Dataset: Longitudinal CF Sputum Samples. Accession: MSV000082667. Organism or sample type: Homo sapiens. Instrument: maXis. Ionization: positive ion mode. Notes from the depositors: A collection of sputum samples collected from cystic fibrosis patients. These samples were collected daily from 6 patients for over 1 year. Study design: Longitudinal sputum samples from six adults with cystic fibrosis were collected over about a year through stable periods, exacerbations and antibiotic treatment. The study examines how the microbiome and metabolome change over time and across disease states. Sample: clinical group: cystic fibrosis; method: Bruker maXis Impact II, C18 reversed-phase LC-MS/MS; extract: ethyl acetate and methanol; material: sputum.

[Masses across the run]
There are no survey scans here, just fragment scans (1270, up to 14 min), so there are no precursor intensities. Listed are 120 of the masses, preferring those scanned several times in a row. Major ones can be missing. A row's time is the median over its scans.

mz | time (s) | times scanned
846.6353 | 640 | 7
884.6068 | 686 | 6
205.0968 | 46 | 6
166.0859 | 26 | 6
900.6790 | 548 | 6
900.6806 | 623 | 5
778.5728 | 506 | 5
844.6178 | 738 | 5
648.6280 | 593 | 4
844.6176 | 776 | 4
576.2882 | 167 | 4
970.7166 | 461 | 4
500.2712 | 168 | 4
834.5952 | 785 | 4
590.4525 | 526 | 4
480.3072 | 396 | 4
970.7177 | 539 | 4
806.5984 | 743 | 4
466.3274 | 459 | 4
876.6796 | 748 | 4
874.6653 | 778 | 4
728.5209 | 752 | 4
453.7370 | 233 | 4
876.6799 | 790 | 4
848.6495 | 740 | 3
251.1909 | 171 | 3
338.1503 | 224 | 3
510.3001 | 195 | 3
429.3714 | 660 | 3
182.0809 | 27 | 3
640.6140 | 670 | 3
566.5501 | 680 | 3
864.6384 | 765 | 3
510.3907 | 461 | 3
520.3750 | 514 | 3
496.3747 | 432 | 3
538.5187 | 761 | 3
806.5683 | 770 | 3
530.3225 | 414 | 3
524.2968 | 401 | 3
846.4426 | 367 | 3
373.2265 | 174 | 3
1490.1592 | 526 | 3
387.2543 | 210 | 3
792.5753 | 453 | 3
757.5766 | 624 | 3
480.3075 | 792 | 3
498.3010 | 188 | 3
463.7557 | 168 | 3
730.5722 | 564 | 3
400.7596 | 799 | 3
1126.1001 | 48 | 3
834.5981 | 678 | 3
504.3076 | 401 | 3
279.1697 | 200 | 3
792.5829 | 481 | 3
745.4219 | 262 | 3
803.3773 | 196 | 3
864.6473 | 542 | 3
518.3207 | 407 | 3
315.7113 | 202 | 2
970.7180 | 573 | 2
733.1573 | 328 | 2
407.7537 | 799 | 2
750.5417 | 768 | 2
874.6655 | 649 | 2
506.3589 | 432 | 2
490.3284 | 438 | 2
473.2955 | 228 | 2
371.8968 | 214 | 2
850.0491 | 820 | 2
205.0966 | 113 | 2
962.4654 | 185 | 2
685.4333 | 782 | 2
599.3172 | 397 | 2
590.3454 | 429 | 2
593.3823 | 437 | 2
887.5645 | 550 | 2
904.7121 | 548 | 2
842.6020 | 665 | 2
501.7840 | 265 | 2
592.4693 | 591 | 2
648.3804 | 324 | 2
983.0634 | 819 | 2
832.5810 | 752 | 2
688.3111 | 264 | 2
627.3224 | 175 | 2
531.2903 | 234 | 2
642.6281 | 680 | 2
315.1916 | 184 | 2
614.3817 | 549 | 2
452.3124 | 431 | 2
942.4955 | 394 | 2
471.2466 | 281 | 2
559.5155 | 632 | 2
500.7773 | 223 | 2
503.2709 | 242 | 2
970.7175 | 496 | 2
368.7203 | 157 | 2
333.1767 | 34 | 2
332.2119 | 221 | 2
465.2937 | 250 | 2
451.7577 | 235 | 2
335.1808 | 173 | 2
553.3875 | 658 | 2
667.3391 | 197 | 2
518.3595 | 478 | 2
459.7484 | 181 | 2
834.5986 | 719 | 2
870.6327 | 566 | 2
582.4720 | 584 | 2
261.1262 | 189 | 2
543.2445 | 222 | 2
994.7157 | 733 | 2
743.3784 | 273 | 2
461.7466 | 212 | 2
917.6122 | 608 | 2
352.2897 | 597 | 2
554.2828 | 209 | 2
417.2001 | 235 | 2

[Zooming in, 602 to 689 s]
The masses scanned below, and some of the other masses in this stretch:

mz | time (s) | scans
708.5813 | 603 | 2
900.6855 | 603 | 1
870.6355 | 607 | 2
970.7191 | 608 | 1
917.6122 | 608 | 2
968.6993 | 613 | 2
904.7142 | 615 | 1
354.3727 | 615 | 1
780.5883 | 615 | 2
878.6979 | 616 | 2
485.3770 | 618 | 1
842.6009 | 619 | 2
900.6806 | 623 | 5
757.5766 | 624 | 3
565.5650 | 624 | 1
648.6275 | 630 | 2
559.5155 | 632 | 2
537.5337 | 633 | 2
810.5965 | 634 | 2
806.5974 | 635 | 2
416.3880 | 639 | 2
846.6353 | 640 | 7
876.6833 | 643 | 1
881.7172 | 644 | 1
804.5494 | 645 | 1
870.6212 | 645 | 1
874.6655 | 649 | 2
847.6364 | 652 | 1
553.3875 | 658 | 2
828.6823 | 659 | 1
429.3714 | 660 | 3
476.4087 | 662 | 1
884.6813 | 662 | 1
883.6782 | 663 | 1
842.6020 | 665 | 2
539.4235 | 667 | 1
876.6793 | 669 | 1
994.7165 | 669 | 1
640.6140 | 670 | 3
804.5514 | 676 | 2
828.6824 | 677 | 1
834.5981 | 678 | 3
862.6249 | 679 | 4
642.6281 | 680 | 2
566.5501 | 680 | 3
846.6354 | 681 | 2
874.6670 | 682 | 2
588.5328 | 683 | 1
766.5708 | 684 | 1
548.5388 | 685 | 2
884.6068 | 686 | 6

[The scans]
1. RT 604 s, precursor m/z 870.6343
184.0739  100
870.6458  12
Tentative composition C52H89NO7P+. This scan alone may not settle the call.

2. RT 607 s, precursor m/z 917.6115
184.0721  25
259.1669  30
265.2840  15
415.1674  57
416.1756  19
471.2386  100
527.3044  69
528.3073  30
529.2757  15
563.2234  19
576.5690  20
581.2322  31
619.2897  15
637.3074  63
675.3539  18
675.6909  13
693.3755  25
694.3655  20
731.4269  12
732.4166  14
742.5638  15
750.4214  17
Tentative composition C56H85O10+. This scan alone may not settle the call.

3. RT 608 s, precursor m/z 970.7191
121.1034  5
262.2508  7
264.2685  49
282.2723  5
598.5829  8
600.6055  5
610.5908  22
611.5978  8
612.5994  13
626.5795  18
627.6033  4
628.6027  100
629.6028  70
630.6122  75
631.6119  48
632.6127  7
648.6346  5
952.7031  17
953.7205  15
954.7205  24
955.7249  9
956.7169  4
Tentative composition C54H100NO13+. This scan alone may not settle the call.

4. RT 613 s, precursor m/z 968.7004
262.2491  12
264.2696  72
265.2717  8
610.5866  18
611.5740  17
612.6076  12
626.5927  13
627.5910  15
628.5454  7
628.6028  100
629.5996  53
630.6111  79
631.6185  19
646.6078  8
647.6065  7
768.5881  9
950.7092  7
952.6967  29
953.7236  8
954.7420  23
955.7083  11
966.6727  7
Tentatively the lipid Hex2Cer 42:4;O2 (C54H97NO13, [M+H]+).

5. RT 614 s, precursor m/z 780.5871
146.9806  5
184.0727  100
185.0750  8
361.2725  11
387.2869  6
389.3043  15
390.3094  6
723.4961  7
Tentative composition C45H83NO7P+.
Peaks:
  389.3043 C25H41O3+
  387.2869 C25H39O3+
  361.2725 C23H37O3+
  184.0727 C5H15NO4P+

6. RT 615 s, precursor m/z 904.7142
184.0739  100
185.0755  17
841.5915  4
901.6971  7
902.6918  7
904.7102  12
Tentative composition C54H99NO7P+. This scan alone may not settle the call.

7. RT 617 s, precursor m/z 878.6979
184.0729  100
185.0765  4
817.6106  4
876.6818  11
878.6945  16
C52H97NO7P+; most likely C52H96NO7P as [M+H]+. No structure assigned.
Peaks:
  878.6945 C52H97NO7P+ precursor
  184.0729 C5H15NO4P+

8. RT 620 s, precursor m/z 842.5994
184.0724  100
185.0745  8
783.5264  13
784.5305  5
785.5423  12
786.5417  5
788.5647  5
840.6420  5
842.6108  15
Tentative composition C48H86NNaO7P+. This ion alone may not settle the call.
Peaks:
  842.6108 C48H86NNaO7P+ precursor
  786.5417 C44H78NNaO7P+ (loss of C4H8)
  785.5423 C45H79NaO7P+ (loss of C3H7N)
  783.5264 C45H77NaO7P+ (loss of C3H9N)

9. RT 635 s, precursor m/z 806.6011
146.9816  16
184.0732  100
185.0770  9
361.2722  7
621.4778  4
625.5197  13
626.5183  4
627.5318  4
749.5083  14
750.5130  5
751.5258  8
Tentative composition C47H85NO7P+. This scan alone may not settle the call.
Peaks:
  627.5318 C41H71O4+
  361.2722 C23H37O3+
  184.0732 C5H15NO4P+

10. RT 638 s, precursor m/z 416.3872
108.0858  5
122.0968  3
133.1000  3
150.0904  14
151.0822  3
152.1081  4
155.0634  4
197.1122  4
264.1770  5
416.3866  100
Tentative composition C28H50NO+.

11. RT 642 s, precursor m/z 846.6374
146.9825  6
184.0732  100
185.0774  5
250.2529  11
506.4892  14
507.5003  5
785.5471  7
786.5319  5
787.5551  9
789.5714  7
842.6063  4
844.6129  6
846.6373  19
C50H89NO7P+; most likely C50H88NO7P as [M+H]+. No structure assigned. This scan alone may not settle the call.
Peaks:
  846.6373 C50H89NO7P+ precursor
  250.2529 C17H32N+
  184.0732 C5H15NO4P+

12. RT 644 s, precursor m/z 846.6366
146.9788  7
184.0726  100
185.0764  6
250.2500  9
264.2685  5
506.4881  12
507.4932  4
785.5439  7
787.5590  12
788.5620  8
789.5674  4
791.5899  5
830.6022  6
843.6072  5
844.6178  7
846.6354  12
Tentatively the lipid PC O-42:7 (C50H88NO7P, [M+H]+). This scan alone may not settle the call.
Peaks:
  846.6354 C50H89NO7P+ precursor
  830.6022 C49H85NO7P+ (loss of CH4)
  791.5899 C47H84O7P+ (loss of C3H5N)
  787.5590 C47H80O7P+ (loss of C3H9N)
  264.2685 C18H34N+
  184.0726 C5H15NO4P+

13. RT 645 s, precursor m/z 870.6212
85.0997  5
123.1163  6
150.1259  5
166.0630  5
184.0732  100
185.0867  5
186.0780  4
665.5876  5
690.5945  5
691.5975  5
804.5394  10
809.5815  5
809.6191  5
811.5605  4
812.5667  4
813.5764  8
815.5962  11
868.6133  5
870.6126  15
Tentative composition C48H89NO10P+. Class: Glycerophospholipids.
Peaks:
  870.6126 C48H89NO10P+ precursor
  691.5975 C40H84O6P+
  690.5945 C43H81NO3P+
  665.5876 C45H77O3+
  184.0732 C5H15NO4P+
  166.0630 C5H13NO3P+
  123.1163 C9H15+

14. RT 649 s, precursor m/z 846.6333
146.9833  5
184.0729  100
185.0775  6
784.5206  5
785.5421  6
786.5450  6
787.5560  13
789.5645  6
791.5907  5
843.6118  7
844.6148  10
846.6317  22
Tentatively the lipid PC O-42:7 (C50H88NO7P, [M+H]+). This scan alone may not settle the call.
Peaks:
  846.6317 C50H89NO7P+ precursor
  791.5907 C47H84O7P+ (loss of C3H5N)
  184.0729 C5H15NO4P+
  146.9833 C4H4O4P+

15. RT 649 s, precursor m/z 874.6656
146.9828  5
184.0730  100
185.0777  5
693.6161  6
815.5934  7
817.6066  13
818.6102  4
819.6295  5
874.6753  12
Probably PC O-44:7, C52H92NO7P, as [M+H]+. This scan alone may not settle the call.
Peaks:
  874.6753 C52H93NO7P+ precursor
  817.6066 C49H86O7P+ (loss of C3H7N)
  815.5934 C49H84O7P+ (loss of C3H9N)
  184.0730 C5H15NO4P+
  146.9828 C4H4O4P+

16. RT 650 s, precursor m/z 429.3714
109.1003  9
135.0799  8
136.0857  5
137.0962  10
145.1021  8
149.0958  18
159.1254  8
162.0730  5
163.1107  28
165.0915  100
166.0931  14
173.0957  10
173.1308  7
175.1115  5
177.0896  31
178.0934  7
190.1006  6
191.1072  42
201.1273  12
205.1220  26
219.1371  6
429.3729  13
Ion formula C29H49O2+; adduct and structure open. This scan alone may not settle the call.
Peaks:
  429.3729 C29H49O2+ precursor
  219.1371 C14H19O2+
  205.1220 C13H17O2+
  201.1273 C14H17O+
  177.0896 C11H13O2+
  175.1115 C12H15O+
  173.0957 C12H13O+
  165.0915 C10H13O2+
  163.1107 C11H15O+
  149.0958 C10H13O+
  137.0962 C9H13O+
  135.0799 C9H11O+
  109.1003 C8H13+

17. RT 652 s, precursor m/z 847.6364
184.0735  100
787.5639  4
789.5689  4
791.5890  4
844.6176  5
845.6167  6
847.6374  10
Tentatively the lipid PC O-42:7 (C50H88NO7P, [M+H]+). What was isolated is the M+1 isotope of that ion.

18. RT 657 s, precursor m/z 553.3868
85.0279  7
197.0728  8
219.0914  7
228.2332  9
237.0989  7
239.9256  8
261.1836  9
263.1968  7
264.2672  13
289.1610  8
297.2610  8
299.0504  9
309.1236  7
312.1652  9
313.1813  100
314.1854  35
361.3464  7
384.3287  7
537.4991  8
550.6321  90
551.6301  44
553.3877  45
Tentative composition C30H58NaO5S+. Much of the strong signal is not assigned to this ion.

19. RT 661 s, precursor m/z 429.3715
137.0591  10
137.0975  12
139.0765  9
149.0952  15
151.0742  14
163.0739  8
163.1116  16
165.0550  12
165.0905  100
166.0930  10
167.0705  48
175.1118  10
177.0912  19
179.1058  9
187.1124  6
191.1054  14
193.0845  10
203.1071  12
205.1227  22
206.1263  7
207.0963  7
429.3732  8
Tentative composition C29H49O2+.
Peaks:
  429.3732 C29H49O2+ precursor
  205.1227 C13H17O2+
  203.1071 C13H15O2+
  191.1054 C12H15O2+
  179.1058 C11H15O2+
  177.0912 C11H13O2+
  175.1118 C12H15O+
  165.0905 C10H13O2+
  163.1116 C11H15O+
  151.0742 C9H11O2+
  149.0952 C10H13O+
  137.0591 C8H9O2+

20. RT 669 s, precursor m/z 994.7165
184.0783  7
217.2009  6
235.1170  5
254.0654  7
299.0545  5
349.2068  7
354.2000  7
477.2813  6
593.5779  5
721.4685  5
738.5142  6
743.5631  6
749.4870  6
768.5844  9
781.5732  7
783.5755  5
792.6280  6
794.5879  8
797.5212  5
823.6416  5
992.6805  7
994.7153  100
Probably Hex2Cer 42:2;O2, C54H101NO13, as [M+Na]+. This ion alone may not settle the call.
Peaks:
  994.7153 C54H101NNaO13+ precursor
  823.6416 C52H87O7+
  797.5212 C41H76NNaO12+•
  792.6280 C45H87NNaO8+
  738.5142 C41H72NO10+
  477.2813 C25H42NaO7+
  299.0545 C16H11O6+
  254.0654 C11H12NO6+
  235.1170 C10H19O6+

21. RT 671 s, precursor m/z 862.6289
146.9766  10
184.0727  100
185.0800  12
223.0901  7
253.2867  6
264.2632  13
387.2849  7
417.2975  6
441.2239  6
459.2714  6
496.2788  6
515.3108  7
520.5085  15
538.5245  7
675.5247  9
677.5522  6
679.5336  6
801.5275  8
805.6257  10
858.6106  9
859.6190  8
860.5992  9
C50H89NO8P+; most likely C50H88NO8P as [M+H]+. No structure assigned. Class: Glycerophospholipids.
Peaks:
  520.5085 C34H66NO2+
  515.3108 C27H48O7P+
  417.2975 C26H41O4+
  185.0800 C9H13O4+
  184.0727 C5H15NO4P+

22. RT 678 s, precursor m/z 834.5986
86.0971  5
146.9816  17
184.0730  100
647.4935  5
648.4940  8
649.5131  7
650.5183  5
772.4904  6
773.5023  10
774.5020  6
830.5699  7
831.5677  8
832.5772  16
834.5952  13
Probably PC 40:6, C48H84NO8P, as [M+H]+. This scan alone may not settle the call.
Peaks:
  834.5952 C48H85NO8P+ precursor
  649.5131 C36H74O7P+
  648.4940 C35H71NO7P+
  184.0730 C5H15NO4P+
  86.0971 C5H12N+

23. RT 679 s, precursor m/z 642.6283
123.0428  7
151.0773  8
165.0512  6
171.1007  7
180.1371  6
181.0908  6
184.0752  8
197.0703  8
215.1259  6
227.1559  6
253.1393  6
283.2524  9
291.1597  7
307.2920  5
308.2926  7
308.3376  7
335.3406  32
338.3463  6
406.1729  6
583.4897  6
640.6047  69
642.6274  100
Tentative composition C42H80N3O+.

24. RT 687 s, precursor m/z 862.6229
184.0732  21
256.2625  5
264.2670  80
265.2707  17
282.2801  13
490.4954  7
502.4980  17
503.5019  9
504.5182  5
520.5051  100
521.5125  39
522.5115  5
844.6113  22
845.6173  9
Tentatively the lipid Hex2Cer 34:1;O2 (C46H87NO13, [M+H]+).

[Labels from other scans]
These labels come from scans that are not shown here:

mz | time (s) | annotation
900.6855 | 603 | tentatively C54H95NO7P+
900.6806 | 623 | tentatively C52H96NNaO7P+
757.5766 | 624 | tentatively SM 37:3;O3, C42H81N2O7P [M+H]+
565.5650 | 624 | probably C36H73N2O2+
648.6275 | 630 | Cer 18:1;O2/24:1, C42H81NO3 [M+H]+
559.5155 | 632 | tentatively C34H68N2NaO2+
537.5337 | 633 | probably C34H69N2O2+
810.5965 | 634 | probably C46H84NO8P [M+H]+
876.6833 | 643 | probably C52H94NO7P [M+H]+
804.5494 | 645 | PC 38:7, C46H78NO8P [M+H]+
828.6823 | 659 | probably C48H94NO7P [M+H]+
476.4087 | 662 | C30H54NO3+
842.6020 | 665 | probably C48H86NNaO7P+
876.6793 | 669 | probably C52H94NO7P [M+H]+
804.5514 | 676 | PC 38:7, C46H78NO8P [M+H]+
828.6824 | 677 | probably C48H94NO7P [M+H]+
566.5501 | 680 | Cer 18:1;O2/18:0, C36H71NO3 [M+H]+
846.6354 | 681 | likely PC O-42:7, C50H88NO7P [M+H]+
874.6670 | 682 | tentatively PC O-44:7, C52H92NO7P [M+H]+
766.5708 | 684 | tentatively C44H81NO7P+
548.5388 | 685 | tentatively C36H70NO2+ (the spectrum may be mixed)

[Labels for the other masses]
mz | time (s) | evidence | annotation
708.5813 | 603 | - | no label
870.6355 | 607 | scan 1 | tentatively C52H89NO7P+
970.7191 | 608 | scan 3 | tentatively C54H100NO13+
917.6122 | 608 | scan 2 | tentatively C56H85O10+
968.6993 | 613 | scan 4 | tentatively Hex2Cer 42:4;O2, C54H97NO13 [M+H]+
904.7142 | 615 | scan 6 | tentatively C54H99NO7P+
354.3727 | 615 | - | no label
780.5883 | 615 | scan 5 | tentatively C45H83NO7P+
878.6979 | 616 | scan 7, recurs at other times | probably C52H96NO7P [M+H]+ (perhaps background, or a peak's tail)
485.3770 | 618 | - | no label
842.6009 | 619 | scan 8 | tentatively C48H86NNaO7P+
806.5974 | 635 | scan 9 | tentatively C47H85NO7P+
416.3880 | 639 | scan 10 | tentatively C28H50NO+
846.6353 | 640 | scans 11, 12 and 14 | tentatively PC O-42:7, C50H88NO7P [M+H]+
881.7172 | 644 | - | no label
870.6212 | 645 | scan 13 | tentatively C48H89NO10P+
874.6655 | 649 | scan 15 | likely PC O-44:7, C52H92NO7P [M+H]+
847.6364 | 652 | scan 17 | perhaps an isotope peak of C50H89NO7P+
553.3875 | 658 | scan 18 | tentatively C30H58NaO5S+ (the spectrum may be mixed)
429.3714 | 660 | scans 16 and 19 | probably C29H49O2+
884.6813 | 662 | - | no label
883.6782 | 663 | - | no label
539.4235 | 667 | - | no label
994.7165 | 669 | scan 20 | likely Hex2Cer 42:2;O2, C54H101NO13 [M+Na]+
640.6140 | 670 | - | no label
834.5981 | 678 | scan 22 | likely PC 40:6, C48H84NO8P [M+H]+
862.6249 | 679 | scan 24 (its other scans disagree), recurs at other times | tentatively Hex2Cer 34:1;O2, C46H87NO13 [M+H]+ (perhaps background, or a peak's tail)
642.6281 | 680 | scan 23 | tentatively C42H80N3O+
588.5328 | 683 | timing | probably [M+Na]+ of the molecule that gives 566.5501 (Cer 18:1;O2/18:0)
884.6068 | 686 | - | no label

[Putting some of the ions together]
- At 680 s, 2 masses probably come from one molecule, Cer 18:1;O2/18:0 (C36H71NO3): 566.5501 [M+H]+ and 588.5328 [M+Na]+.